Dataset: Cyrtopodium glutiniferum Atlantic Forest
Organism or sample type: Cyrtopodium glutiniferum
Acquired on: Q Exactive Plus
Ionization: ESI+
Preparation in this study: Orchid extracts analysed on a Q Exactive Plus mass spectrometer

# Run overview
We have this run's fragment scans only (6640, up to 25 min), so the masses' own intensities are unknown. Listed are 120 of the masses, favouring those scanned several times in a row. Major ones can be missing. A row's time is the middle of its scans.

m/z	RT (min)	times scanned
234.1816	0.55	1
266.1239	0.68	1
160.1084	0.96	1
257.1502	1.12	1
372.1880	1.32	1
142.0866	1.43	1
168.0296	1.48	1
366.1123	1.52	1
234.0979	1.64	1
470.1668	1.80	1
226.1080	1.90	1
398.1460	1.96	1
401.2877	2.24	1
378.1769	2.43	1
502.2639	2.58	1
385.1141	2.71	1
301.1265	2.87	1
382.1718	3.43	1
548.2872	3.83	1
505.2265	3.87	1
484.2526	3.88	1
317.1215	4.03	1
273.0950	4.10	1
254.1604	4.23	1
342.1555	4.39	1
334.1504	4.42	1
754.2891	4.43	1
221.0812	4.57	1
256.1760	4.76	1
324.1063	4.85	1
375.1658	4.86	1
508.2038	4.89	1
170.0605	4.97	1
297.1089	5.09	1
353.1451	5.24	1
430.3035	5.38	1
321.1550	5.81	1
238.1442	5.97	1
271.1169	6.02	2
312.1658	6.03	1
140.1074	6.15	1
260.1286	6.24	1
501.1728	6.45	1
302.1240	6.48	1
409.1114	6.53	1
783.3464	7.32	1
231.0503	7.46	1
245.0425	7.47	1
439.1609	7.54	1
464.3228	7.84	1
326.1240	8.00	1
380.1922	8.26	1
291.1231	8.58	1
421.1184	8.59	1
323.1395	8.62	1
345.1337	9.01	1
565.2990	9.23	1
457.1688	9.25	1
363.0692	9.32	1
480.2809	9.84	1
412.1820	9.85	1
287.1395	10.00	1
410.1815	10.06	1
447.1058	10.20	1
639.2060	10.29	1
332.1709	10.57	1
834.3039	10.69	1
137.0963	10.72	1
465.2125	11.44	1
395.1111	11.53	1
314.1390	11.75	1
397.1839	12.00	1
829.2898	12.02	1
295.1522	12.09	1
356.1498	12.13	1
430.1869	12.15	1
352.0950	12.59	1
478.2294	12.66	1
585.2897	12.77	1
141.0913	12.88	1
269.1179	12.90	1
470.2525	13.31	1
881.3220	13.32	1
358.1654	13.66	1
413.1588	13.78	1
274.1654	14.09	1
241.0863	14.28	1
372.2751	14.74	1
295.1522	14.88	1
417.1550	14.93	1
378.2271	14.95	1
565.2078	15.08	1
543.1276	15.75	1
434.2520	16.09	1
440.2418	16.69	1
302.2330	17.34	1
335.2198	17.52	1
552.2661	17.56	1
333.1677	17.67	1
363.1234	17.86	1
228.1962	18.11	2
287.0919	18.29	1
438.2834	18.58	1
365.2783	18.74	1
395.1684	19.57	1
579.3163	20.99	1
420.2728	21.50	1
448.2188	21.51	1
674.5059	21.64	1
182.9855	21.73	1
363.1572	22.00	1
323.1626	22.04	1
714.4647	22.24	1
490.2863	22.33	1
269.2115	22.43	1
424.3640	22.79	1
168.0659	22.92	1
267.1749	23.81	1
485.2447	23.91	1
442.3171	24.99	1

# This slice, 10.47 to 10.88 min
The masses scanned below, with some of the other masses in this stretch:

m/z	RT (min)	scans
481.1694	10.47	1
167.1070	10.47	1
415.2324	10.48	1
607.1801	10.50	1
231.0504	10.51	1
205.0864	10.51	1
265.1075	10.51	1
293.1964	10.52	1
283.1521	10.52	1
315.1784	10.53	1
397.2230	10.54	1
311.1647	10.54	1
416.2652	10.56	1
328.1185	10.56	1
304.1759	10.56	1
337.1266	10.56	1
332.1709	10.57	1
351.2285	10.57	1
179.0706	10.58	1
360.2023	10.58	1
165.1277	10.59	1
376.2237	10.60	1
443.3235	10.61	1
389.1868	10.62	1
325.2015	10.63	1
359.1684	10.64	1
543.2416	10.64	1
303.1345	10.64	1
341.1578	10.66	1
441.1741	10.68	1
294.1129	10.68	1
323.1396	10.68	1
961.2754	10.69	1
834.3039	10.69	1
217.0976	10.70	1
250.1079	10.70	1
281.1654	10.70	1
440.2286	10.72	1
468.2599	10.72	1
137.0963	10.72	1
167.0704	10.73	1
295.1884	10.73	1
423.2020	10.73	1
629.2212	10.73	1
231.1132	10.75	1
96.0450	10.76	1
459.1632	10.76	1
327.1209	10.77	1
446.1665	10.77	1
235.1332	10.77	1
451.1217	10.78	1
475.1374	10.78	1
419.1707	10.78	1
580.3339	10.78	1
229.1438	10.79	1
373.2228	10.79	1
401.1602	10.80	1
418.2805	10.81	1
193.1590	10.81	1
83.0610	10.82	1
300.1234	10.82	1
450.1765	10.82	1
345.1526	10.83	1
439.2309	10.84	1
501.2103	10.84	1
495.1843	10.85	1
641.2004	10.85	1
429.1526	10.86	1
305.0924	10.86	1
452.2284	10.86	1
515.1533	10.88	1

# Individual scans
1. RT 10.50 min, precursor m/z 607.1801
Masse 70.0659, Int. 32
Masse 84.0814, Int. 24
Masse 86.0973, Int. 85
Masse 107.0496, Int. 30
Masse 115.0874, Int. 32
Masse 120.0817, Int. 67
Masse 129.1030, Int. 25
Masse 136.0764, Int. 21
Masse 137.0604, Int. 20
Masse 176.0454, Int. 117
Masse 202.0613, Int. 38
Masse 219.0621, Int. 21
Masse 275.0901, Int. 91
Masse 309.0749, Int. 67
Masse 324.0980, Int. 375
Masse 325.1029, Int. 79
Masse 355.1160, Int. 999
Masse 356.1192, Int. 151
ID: Composition C27H36KO13+; not identified further. This ion alone may not settle the call.

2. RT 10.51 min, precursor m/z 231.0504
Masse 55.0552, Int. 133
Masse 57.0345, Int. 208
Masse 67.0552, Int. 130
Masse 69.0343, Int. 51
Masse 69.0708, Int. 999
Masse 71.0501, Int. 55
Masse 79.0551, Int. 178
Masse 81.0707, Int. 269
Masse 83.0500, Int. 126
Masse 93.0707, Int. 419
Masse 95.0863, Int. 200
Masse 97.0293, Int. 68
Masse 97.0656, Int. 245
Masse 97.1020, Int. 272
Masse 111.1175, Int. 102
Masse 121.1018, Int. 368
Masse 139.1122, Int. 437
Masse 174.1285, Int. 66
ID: Composition C9H11O7+; not identified further. This ion alone may not settle the call.
Assigned peaks: 55.0552 C4H7+; 57.0345 C3H5O+; 67.0552 C5H7+; 69.0343 C4H5O+; 69.0708 C5H9+; 71.0501 C4H7O+; 79.0551 C6H7+; 81.0707 C6H9+; 83.0500 C5H7O+; 97.0293 C5H5O2+; 97.0656 C6H9O+

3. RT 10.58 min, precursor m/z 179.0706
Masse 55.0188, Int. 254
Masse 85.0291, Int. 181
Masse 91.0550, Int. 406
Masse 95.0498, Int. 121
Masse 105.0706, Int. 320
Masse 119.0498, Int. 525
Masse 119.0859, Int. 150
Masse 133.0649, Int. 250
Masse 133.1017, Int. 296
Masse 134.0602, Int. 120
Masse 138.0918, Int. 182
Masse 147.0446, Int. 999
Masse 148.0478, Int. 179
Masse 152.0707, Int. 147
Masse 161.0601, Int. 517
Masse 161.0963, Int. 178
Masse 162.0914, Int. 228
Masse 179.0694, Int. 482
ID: [M+H]+ of C10H10O3; probably Coniferyl aldehyde, COc1cc(C=CC=O)ccc1O or a near isomer.
Ranked candidates for C10H10O3 [M+H]+: 0.34 Coniferyl aldehyde, COc1cc(C=CC=O)ccc1O; 0.15 Methyl 4-hydroxycinnamate, COC(=O)C=Cc1ccc(O)cc1; 0.13 3-(3-hydroxy-4-methoxyphenyl)prop-2-enal, COc1ccc(C=CC=O)cc1O; 0.38 none of these
Assigned peaks: 55.0188 C3H3O+; 85.0291 C4H5O2+; 91.0550 C7H7+; 95.0498 C6H7O+; 105.0706 C8H9+; 119.0498 C8H7O+; 133.0649 C9H9O+; 147.0446 C9H7O2+; 161.0601 C10H9O2+; 179.0694 C10H11O3+ precursor

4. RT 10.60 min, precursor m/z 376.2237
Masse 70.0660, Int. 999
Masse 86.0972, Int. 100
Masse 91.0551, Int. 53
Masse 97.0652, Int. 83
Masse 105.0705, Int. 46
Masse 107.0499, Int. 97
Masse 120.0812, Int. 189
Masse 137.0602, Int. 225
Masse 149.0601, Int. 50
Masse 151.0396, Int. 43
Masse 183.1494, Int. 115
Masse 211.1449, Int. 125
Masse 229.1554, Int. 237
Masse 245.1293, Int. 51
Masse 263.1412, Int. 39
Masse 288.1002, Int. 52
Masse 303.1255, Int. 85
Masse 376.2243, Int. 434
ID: Ion C20H30N3O4+, likely [M+H]+ of C20H29N3O4; structure open.
Ranked candidates for C20H29N3O4 [M+H]+: 0.18 Phe-Pro-Ile, CCC(C)C(NC(=O)C1CCCN1C(=O)C(N)Cc1ccccc1)C(=O)O; 0.12 Leu-Pro-Phe, CC(C)CC(N)C(=O)N1CCCC1C(=O)NC(Cc1ccccc1)C(=O)O; 0.11 Ile-Pro-Phe, CCC(C)C(N)C(=O)N1CCCC1C(=O)NC(Cc1ccccc1)C(=O)O; 0.06 Pro-Leu-Phe, CC(C)CC(NC(=O)C1CCCN1)C(=O)NC(Cc1ccccc1)C(=O)O; 0.53 none of these
Assigned peaks: 70.0660 C4H8N+; 86.0972 C5H12N+; 91.0551 C7H7+; 97.0652 C6H9O+; 105.0705 C8H9+; 107.0499 C7H7O+; 120.0812 C8H10N+; 137.0602 C8H9O2+; 149.0601 C9H9O2+; 151.0396 C8H7O3+; 183.1494 C10H19N2O+; 211.1449 C11H19N2O2+; 229.1554 C11H21N2O3+; 245.1293 C14H17N2O2+; 376.2243 C20H30N3O4+ precursor

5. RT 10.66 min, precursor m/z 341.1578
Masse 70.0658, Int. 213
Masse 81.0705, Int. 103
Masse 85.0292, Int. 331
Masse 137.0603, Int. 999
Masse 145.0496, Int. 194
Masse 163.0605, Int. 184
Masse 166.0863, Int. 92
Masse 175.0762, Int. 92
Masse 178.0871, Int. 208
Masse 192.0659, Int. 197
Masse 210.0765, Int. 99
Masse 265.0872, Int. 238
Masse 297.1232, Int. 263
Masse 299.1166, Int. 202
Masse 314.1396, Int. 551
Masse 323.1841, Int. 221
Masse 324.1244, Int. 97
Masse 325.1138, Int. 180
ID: By mass alone: 137.0603 C8H9O2+, 85.0292 C4H5O2+, 81.0705 C6H9+, 70.0658 C4H8N+. Often a marker: 70.0658 (proline immonium); isomers are possible. No formula scored well. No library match.

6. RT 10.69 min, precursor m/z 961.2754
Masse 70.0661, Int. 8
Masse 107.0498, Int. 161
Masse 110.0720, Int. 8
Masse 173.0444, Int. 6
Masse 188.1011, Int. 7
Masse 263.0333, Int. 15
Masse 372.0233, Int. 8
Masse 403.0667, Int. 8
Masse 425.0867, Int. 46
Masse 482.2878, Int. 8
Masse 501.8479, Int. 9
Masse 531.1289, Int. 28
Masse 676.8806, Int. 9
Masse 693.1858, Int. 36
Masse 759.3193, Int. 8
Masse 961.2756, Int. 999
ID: By mass alone: 110.0720 C5H8N3+, 107.0498 C7H7O+. No formula scored well. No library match.

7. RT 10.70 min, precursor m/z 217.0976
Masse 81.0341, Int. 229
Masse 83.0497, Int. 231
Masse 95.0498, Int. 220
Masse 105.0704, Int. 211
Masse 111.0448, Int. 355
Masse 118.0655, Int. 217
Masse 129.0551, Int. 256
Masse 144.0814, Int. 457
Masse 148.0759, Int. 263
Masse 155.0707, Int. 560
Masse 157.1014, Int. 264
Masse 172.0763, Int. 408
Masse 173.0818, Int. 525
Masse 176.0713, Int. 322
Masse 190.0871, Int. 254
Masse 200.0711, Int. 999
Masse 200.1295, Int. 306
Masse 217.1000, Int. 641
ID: Losses from the precursor: NH3 to 200.0711, HCN to 190.0871, CH3NO to 172.0763. By mass alone: 144.0814 C10H10N+, 118.0655 C8H8N+, 111.0448 C6H7O2+, 105.0704 C8H9+, 95.0498 C6H7O+, 83.0497 C5H7O+, 81.0341 C5H5O+. No formula scored well. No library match.

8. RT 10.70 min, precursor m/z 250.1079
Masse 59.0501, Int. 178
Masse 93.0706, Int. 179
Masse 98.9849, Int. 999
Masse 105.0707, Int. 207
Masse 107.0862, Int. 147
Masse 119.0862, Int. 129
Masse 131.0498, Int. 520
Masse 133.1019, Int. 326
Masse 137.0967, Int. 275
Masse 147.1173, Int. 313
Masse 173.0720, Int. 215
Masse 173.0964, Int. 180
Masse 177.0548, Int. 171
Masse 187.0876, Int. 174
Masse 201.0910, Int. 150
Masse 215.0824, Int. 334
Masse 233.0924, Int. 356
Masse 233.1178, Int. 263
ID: Best ion formula, uncertain: C13H16NO4+. This ion alone may not settle the call.
Assigned peaks: 59.0501 C3H7O+; 93.0706 C7H9+; 105.0707 C8H9+; 107.0862 C8H11+; 119.0862 C9H11+; 131.0498 C9H7O+; 133.1019 C10H13+; 137.0967 C9H13O+; 147.1173 C11H15+; 173.0964 C12H13O+; 177.0548 C10H9O3+

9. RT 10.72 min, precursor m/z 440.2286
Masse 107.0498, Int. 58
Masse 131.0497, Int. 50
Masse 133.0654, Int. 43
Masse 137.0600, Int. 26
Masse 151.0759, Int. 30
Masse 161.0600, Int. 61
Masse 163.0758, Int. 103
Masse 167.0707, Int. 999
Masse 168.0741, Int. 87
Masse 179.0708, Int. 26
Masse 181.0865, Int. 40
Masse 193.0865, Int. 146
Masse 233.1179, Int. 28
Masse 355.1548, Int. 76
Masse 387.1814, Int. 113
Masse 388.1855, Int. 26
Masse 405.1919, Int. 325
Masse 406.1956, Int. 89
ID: [M+NH4]+ of C22H30O8; best candidate, uncertain: 5,5'-Dimethoxysecoisolariciresinol, COc1cc(CC(CO)C(CO)Cc2cc(OC)c(O)c(OC)c2)cc(OC)c1O. Class: Dibenzylbutane lignans.
Ranked candidates for C22H30O8 [M+NH4]+: 0.53 5,5'-Dimethoxysecoisolariciresinol, COc1cc(CC(CO)C(CO)Cc2cc(OC)c(O)c(OC)c2)cc(OC)c1O; 0.47 none of these
Assigned peaks: 107.0498 C7H7O+; 131.0497 C9H7O+; 133.0654 C9H9O+; 161.0600 C10H9O2+; 163.0758 C10H11O2+; 167.0707 C9H11O3+; 193.0865 C11H13O3+; 355.1548 C21H23O5+; 387.1814 C22H27O6+; 405.1919 C22H29O7+

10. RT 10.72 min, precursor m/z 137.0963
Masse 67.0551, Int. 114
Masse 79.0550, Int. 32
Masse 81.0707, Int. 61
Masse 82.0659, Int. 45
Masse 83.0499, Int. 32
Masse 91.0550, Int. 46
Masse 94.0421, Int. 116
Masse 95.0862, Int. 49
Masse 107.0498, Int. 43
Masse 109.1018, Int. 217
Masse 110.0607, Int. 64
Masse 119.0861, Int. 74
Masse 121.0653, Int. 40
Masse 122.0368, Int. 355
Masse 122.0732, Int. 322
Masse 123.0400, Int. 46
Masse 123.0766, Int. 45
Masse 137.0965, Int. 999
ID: Ion C9H13O+, likely [M+H]+ of C9H12O; structure open.
Ranked candidates for C9H12O [M+H]+: 0.18 Mesitol, Cc1cc(C)c(O)c(C)c1; 0.18 2,4,4-trimethylcyclohexa-2,5-dien-1-one, CC1=CC(C)(C)C=CC1=O; 0.06 2,3,6-Trimethylphenol, Cc1ccc(C)c(O)c1C; 0.05 3,4,5-trimethylphenol, Cc1cc(O)cc(C)c1C; 0.04 2,3,5-trimethylphenol, Cc1cc(C)c(C)c(O)c1; 0.49 none of these
Assigned peaks: 67.0551 C5H7+; 79.0550 C6H7+; 81.0707 C6H9+; 83.0499 C5H7O+; 91.0550 C7H7+; 94.0421 C6H6O+•; 95.0862 C7H11+; 107.0498 C7H7O+; 109.1018 C8H13+; 119.0861 C9H11+; 121.0653 C8H9O+; 122.0732 C8H10O+•; 137.0965 C9H13O+ precursor

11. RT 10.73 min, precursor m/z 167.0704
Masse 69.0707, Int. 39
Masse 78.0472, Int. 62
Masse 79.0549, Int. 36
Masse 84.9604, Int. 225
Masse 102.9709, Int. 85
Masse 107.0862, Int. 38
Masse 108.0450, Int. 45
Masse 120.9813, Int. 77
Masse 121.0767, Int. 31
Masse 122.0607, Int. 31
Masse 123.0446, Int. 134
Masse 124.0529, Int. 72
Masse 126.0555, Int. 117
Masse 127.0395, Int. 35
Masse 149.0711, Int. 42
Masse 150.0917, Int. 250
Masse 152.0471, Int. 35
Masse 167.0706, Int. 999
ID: Composition C9H11O3+; not identified further.

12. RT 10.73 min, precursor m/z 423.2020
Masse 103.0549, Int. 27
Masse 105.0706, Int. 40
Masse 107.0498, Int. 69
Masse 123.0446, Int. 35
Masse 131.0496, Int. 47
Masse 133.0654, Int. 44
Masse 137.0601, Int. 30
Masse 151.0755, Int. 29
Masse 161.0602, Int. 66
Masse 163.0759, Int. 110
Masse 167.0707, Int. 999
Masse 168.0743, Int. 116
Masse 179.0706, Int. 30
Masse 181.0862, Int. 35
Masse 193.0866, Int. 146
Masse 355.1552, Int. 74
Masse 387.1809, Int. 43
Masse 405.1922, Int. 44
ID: Comes out with scan 9, and together they fit one molecule, C22H30O8, as [M+NH4]+ there and [M+H]+ here. [M+H]+ of C22H30O8; best candidate, uncertain: 5,5'-Dimethoxysecoisolariciresinol, COc1cc(CC(CO)C(CO)Cc2cc(OC)c(O)c(OC)c2)cc(OC)c1O. Class: Dibenzylbutane lignans.
Ranked candidates for C22H30O8 [M+H]+: 0.55 5,5'-Dimethoxysecoisolariciresinol, COc1cc(CC(CO)C(CO)Cc2cc(OC)c(O)c(OC)c2)cc(OC)c1O; 0.04 COc1cc(CC(O)C(O)CC(O)CCc2cc(OC)c(O)c(OC)c2)ccc1O; 0.41 none of these
Assigned peaks: 107.0498 C7H7O+; 131.0496 C9H7O+; 133.0654 C9H9O+; 161.0602 C10H9O2+; 163.0759 C10H11O2+; 167.0707 C9H11O3+; 193.0866 C11H13O3+; 355.1552 C21H23O5+; 405.1922 C22H29O7+

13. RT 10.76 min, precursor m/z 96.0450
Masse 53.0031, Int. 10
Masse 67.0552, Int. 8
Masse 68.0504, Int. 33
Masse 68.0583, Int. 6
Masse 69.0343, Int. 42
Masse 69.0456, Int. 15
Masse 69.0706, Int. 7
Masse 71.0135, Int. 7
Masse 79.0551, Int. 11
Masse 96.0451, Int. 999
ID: Losses from the precursor: HCN to 69.0343, CO to 68.0504. By mass alone: 69.0343 C4H5O+. No formula scored well. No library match.

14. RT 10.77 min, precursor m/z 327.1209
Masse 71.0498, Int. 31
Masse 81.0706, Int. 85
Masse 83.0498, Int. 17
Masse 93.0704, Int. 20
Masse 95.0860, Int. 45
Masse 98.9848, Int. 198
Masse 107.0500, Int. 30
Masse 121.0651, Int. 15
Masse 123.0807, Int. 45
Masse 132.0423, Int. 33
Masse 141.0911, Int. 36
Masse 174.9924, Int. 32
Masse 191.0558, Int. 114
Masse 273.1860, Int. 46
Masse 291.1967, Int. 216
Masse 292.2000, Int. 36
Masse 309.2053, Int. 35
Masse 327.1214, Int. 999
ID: Best ion formula, uncertain: C14H24KO6+. This ion alone may not settle the call.
Assigned peaks: 71.0498 C4H7O+; 81.0706 C6H9+; 83.0498 C5H7O+; 93.0704 C7H9+; 95.0860 C7H11+; 98.9848 C2H4KO2+; 107.0500 C7H7O+; 121.0651 C8H9O+; 123.0807 C8H11O+; 141.0911 C8H13O2+; 191.0558 C7H11O6+; 327.1214 C14H24KO6+ precursor

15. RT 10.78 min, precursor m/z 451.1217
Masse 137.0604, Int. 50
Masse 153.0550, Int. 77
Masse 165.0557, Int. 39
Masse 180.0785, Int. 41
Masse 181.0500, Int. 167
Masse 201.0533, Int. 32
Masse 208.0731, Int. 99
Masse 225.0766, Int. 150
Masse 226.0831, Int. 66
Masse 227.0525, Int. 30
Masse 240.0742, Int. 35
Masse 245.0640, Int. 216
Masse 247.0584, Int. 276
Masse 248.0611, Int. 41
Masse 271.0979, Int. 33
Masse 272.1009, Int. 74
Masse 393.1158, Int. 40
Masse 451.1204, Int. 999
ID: By mass alone: 153.0550 C8H9O3+, 137.0604 C8H9O2+. No formula scored well. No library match.

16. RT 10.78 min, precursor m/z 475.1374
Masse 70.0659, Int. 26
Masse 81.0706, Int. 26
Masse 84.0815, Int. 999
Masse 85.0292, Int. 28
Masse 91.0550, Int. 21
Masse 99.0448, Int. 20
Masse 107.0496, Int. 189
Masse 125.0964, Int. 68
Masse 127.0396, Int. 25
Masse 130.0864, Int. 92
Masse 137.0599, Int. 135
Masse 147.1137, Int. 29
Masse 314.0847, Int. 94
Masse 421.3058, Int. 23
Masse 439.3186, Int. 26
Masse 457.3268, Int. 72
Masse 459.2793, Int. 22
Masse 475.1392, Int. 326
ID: By mass alone: 125.0964 C8H13O+, 107.0496 C7H7O+, 84.0815 C5H10N+. Often a marker: 84.0815 (lysine or pipecolate immonium); isomers are possible. No formula scored well. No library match.

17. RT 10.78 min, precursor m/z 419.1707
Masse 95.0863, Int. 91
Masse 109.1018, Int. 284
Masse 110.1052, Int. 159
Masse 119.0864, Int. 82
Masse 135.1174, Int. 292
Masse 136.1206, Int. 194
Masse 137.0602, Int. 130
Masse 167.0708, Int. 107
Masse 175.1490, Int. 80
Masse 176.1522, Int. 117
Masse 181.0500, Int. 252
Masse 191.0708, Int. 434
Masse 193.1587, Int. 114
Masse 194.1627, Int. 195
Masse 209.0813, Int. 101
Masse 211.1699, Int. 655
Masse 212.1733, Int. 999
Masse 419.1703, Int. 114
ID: Ion C22H27O8+, likely [M+H]+ of C22H26O8; structure open.

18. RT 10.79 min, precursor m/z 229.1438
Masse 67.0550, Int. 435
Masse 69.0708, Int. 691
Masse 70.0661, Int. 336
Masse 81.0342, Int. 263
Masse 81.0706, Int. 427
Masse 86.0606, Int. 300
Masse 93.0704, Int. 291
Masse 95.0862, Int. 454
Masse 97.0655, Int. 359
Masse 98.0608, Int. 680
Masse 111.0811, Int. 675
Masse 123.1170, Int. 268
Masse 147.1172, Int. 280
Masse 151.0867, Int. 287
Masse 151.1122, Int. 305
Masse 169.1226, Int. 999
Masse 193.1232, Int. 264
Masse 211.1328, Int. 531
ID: Losses from the precursor: H2O to 211.1328, 2 H2O to 193.1232, C2H4O2 to 169.1226. By mass alone: 151.1122 C10H15O+, 123.1170 C9H15+, 111.0811 C7H11O+, 97.0655 C6H9O+, 95.0862 C7H11+, 93.0704 C7H9+, 81.0706 C6H9+, 81.0342 C5H5O+, 67.0550 C5H7+. No formula scored well. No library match.

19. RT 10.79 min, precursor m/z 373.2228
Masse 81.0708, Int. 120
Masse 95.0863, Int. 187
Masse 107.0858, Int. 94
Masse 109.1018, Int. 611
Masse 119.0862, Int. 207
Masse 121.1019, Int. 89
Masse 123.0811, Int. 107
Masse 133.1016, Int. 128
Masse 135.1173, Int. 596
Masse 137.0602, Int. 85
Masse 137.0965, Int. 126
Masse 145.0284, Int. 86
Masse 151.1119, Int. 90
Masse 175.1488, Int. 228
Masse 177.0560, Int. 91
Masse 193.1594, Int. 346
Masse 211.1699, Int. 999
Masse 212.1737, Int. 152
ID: Ion C19H33O7+, likely [M+H]+ of C19H32O7; structure open. Class: Fatty Acyls.
Ranked candidates for C19H32O7 [M+H]+: 0.12 CC1=CC(=O)CC(C)(C)C1CCC(C)OC1OC(CO)C(O)C(O)C1O; 0.88 none of these
Assigned peaks: 81.0708 C6H9+; 95.0863 C7H11+; 107.0858 C8H11+; 109.1018 C8H13+; 119.0862 C9H11+; 121.1019 C9H13+; 123.0811 C8H11O+; 133.1016 C10H13+; 135.1173 C10H15+; 137.0602 C8H9O2+; 137.0965 C9H13O+; 145.0284 C9H5O2+; 151.1119 C10H15O+; 175.1488 C13H19+; 177.0560 C10H9O3+; 193.1594 C13H21O+; 211.1699 C13H23O2+

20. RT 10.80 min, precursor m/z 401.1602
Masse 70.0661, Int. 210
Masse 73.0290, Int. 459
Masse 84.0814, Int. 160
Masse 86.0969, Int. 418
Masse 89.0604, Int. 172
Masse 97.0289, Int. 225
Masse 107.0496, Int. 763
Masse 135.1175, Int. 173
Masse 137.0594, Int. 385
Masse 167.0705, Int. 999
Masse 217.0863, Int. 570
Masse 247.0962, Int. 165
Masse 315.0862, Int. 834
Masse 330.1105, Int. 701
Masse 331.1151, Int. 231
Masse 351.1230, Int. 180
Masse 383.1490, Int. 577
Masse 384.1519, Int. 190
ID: By mass alone: 135.1175 C10H15+, 107.0496 C7H7O+, 97.0289 C5H5O2+, 89.0604 C4H9O2+, 86.0969 C5H12N+, 84.0814 C5H10N+, 73.0290 C3H5O2+. Often a marker: 89.0604 (polyethylene glycol unit), 86.0969 (leucine or isoleucine immonium), 84.0814 (lysine or pipecolate immonium); isomers are possible. No formula scored well. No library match.

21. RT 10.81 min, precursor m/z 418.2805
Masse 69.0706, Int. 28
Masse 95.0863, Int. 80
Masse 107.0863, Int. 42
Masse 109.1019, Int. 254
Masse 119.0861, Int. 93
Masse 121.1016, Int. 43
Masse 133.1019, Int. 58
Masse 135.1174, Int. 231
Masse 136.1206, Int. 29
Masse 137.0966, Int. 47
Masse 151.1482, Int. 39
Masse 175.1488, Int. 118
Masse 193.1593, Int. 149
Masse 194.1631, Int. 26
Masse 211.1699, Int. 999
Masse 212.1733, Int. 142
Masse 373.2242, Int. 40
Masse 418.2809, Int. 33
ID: Ion C21H40NO7+, likely [M+NH4]+ of C21H36O7; structure open.
Assigned peaks: 95.0863 C7H11+; 107.0863 C8H11+; 109.1019 C8H13+; 119.0861 C9H11+; 121.1016 C9H13+; 133.1019 C10H13+; 135.1174 C10H15+; 137.0966 C9H13O+; 175.1488 C13H19+; 193.1593 C13H21O+; 211.1699 C13H23O2+; 373.2242 C19H33O7+; 418.2809 C21H40NO7+ precursor

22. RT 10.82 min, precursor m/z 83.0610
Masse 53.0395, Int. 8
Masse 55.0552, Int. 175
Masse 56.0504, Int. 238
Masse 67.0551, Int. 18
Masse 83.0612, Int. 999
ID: Best ion formula, uncertain: C4H7N2+.
Ranked candidates for C4H6N2 [M+H]+: 0.09 Fomepizole, Cc1cn[nH]c1; 0.07 4-methylimidazole, Cc1cnc[nH]1; 0.05 1-Methylimidazole, Cn1ccnc1; 0.04 2-Methylimidazole, Cc1ncc[nH]1; 0.75 none of these
Assigned peaks: 56.0504 C3H6N+; 83.0612 C4H7N2+ precursor

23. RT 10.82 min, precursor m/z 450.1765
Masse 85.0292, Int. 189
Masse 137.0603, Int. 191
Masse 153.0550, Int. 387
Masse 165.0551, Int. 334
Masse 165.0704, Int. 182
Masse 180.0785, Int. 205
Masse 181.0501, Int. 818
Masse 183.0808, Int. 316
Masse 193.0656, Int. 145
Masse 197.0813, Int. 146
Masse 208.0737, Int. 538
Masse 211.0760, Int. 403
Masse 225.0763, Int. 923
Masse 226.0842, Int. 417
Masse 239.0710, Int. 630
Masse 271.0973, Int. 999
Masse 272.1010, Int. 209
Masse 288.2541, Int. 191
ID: Ion C22H28NO9+, likely [M+NH4]+ of C22H24O9; structure open.
Assigned peaks: 85.0292 C4H5O2+; 137.0603 C8H9O2+; 153.0550 C8H9O3+; 165.0551 C9H9O3+; 165.0704 C13H9+; 180.0785 C10H12O3+•; 181.0501 C9H9O4+; 183.0808 C13H11O+; 193.0656 C14H9O+; 197.0813 C10H13O4+; 208.0737 C11H12O4+•; 211.0760 C14H11O2+; 225.0763 C11H13O5+; 226.0842 C11H14O5+•; 239.0710 C15H11O3+; 271.0973 C16H15O4+

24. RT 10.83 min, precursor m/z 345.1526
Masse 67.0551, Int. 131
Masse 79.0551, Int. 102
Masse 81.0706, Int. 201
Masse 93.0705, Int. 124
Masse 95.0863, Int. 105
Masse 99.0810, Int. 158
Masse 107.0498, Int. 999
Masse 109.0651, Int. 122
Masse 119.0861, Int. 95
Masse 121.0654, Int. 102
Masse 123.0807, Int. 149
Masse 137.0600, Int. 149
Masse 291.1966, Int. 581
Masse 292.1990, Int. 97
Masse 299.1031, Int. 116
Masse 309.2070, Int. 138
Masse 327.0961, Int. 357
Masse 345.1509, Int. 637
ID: By mass alone: 123.0807 C8H11O+, 121.0654 C8H9O+, 119.0861 C9H11+, 109.0651 C7H9O+, 107.0498 C7H7O+, 99.0810 C6H11O+, 95.0863 C7H11+, 93.0705 C7H9+, 81.0706 C6H9+, 79.0551 C6H7+. No formula scored well. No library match.

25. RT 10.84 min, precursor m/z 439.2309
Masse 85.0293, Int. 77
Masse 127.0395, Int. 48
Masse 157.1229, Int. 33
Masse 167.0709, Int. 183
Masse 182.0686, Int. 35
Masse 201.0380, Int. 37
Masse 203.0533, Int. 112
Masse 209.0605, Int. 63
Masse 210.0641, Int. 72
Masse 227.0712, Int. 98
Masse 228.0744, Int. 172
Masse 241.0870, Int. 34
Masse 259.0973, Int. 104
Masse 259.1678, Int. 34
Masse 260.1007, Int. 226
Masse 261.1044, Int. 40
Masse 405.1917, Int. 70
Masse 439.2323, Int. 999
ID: Losses from the precursor: C6H12O6 to 259.1678. By mass alone: 157.1229 C9H17O2+, 127.0395 C6H7O3+, 85.0293 C4H5O2+. No formula scored well. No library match.

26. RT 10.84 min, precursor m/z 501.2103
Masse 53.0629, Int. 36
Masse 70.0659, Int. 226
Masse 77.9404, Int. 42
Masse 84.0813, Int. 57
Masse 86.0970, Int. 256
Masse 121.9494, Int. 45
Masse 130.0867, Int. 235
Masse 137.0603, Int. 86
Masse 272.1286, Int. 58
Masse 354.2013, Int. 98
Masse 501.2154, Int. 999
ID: By mass alone: 137.0603 C8H9O2+, 130.0867 C6H12NO2+, 86.0970 C5H12N+, 84.0813 C5H10N+, 70.0659 C4H8N+. Often a marker: 86.0970 (leucine or isoleucine immonium), 84.0813 (lysine or pipecolate immonium), 70.0659 (proline immonium); isomers are possible. No formula scored well. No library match.

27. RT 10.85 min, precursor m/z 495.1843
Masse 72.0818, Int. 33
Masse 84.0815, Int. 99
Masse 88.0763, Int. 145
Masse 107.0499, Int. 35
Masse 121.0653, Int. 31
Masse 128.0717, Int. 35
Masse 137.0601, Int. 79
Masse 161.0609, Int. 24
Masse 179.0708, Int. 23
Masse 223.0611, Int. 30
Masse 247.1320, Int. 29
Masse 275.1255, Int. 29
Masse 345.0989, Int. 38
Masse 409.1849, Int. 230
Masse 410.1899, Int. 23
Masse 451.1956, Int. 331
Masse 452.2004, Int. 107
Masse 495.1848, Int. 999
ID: Losses from the precursor: CO2 to 451.1956, C3H2O3 to 409.1849. By mass alone: 128.0717 C6H10NO2+, 121.0653 C8H9O+, 107.0499 C7H7O+, 88.0763 C4H10NO+, 84.0815 C5H10N+. Often a marker: 84.0815 (lysine or pipecolate immonium); isomers are possible. No formula scored well. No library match.

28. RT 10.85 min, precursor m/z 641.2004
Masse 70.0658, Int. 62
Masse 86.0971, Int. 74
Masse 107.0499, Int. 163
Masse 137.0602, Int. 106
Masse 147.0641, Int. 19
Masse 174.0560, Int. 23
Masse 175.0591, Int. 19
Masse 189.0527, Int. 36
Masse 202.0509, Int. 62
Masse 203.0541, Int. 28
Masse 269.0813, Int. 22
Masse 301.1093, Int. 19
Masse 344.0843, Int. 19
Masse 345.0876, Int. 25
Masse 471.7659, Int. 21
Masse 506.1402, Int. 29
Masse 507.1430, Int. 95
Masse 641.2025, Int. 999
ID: By mass alone: 107.0499 C7H7O+, 86.0971 C5H12N+, 70.0658 C4H8N+. Often a marker: 86.0971 (leucine or isoleucine immonium), 70.0658 (proline immonium); isomers are possible. No formula scored well. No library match.

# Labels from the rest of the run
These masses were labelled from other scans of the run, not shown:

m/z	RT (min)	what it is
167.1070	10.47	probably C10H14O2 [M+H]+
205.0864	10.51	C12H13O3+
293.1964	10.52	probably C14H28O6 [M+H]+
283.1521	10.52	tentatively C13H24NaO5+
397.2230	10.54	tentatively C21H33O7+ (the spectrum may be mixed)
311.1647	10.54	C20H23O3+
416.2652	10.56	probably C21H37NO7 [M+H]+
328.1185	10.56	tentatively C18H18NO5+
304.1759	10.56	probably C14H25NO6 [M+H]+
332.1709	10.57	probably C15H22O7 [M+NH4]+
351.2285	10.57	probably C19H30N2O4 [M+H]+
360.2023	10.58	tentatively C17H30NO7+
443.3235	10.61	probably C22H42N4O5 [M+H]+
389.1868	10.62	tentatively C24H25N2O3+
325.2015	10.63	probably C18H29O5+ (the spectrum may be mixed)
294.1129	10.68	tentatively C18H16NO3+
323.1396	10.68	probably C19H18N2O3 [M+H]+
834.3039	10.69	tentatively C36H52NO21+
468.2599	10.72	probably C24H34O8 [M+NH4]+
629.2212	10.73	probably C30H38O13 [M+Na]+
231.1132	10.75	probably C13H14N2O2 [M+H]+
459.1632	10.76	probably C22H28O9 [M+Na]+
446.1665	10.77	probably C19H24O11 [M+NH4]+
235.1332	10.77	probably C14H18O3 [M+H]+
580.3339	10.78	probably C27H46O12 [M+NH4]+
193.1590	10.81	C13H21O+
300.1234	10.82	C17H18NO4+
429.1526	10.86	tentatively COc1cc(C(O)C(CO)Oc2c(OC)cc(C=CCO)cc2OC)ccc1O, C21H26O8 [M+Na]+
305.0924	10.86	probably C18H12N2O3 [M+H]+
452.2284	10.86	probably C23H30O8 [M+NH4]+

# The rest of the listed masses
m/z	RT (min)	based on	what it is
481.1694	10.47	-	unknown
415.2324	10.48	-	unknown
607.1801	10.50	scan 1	probably C27H36KO13+
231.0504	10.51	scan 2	probably C9H11O7+
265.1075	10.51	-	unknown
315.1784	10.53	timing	probably [M+Na]+ of the molecule that gives 293.1964 (C14H28O6)
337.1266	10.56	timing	probably [M+Na]+ of the molecule that gives 332.1709 (C15H22O7)
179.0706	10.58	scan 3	likely Coniferyl aldehyde or an isomer, C10H10O3 [M+H]+
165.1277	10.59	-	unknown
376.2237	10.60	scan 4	probably C20H29N3O4 [M+H]+
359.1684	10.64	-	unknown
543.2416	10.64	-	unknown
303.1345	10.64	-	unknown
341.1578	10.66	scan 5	unknown
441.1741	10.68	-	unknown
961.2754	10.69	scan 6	unknown
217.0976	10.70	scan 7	unknown
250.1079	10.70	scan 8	tentatively C13H16NO4+
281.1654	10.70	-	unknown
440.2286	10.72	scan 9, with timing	probably [M+NH4]+ of the molecule that gives 423.2020 (tentatively 5,5'-Dimethoxysecoisolariciresinol)
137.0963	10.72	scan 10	probably C9H12O [M+H]+
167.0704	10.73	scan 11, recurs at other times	probably C9H11O3+ (perhaps background, or a peak's tail)
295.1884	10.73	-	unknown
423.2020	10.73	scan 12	tentatively 5,5'-Dimethoxysecoisolariciresinol, C22H30O8 [M+H]+
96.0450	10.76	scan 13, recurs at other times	unknown (perhaps background, or a peak's tail)
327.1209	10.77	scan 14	tentatively C14H24KO6+
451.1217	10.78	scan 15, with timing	probably [M+Na]+ of the molecule that gives 446.1665 (C19H24O11)
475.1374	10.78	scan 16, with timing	probably [M+K]+ of the molecule that gives 459.1632 (C22H28O9)
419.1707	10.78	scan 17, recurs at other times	probably C22H26O8 [M+H]+ (perhaps background, or a peak's tail)
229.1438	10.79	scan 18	unknown
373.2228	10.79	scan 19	probably C19H32O7 [M+H]+
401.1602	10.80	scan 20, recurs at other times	unknown (perhaps background, or a peak's tail)
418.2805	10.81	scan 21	probably C21H36O7 [M+NH4]+
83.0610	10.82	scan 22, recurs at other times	tentatively C4H7N2+ (perhaps background, or a peak's tail)
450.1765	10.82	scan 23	probably C22H24O9 [M+NH4]+
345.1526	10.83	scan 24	unknown
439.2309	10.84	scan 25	unknown
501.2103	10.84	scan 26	unknown
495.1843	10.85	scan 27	unknown
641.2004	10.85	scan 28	unknown
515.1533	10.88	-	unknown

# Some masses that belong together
- At 10.52 min, 2 masses probably come from one molecule, C14H28O6: 293.1964 [M+H]+ and 315.1784 [M+Na]+.
- At 10.57 min, 2 masses probably come from one molecule, C15H22O7: 332.1709 [M+NH4]+ and 337.1266 [M+Na]+.
- At 10.73 min, 2 masses probably come from one molecule, tentatively 5,5'-Dimethoxysecoisolariciresinol (C22H30O8): 423.2020 [M+H]+ and 440.2286 [M+NH4]+.
- At 10.76 min, 2 masses probably come from one molecule, C22H28O9: 459.1632 [M+Na]+ and 475.1374 [M+K]+.
- At 10.77 min, 2 masses probably come from one molecule, C19H24O11: 446.1665 [M+NH4]+ and 451.1217 [M+Na]+.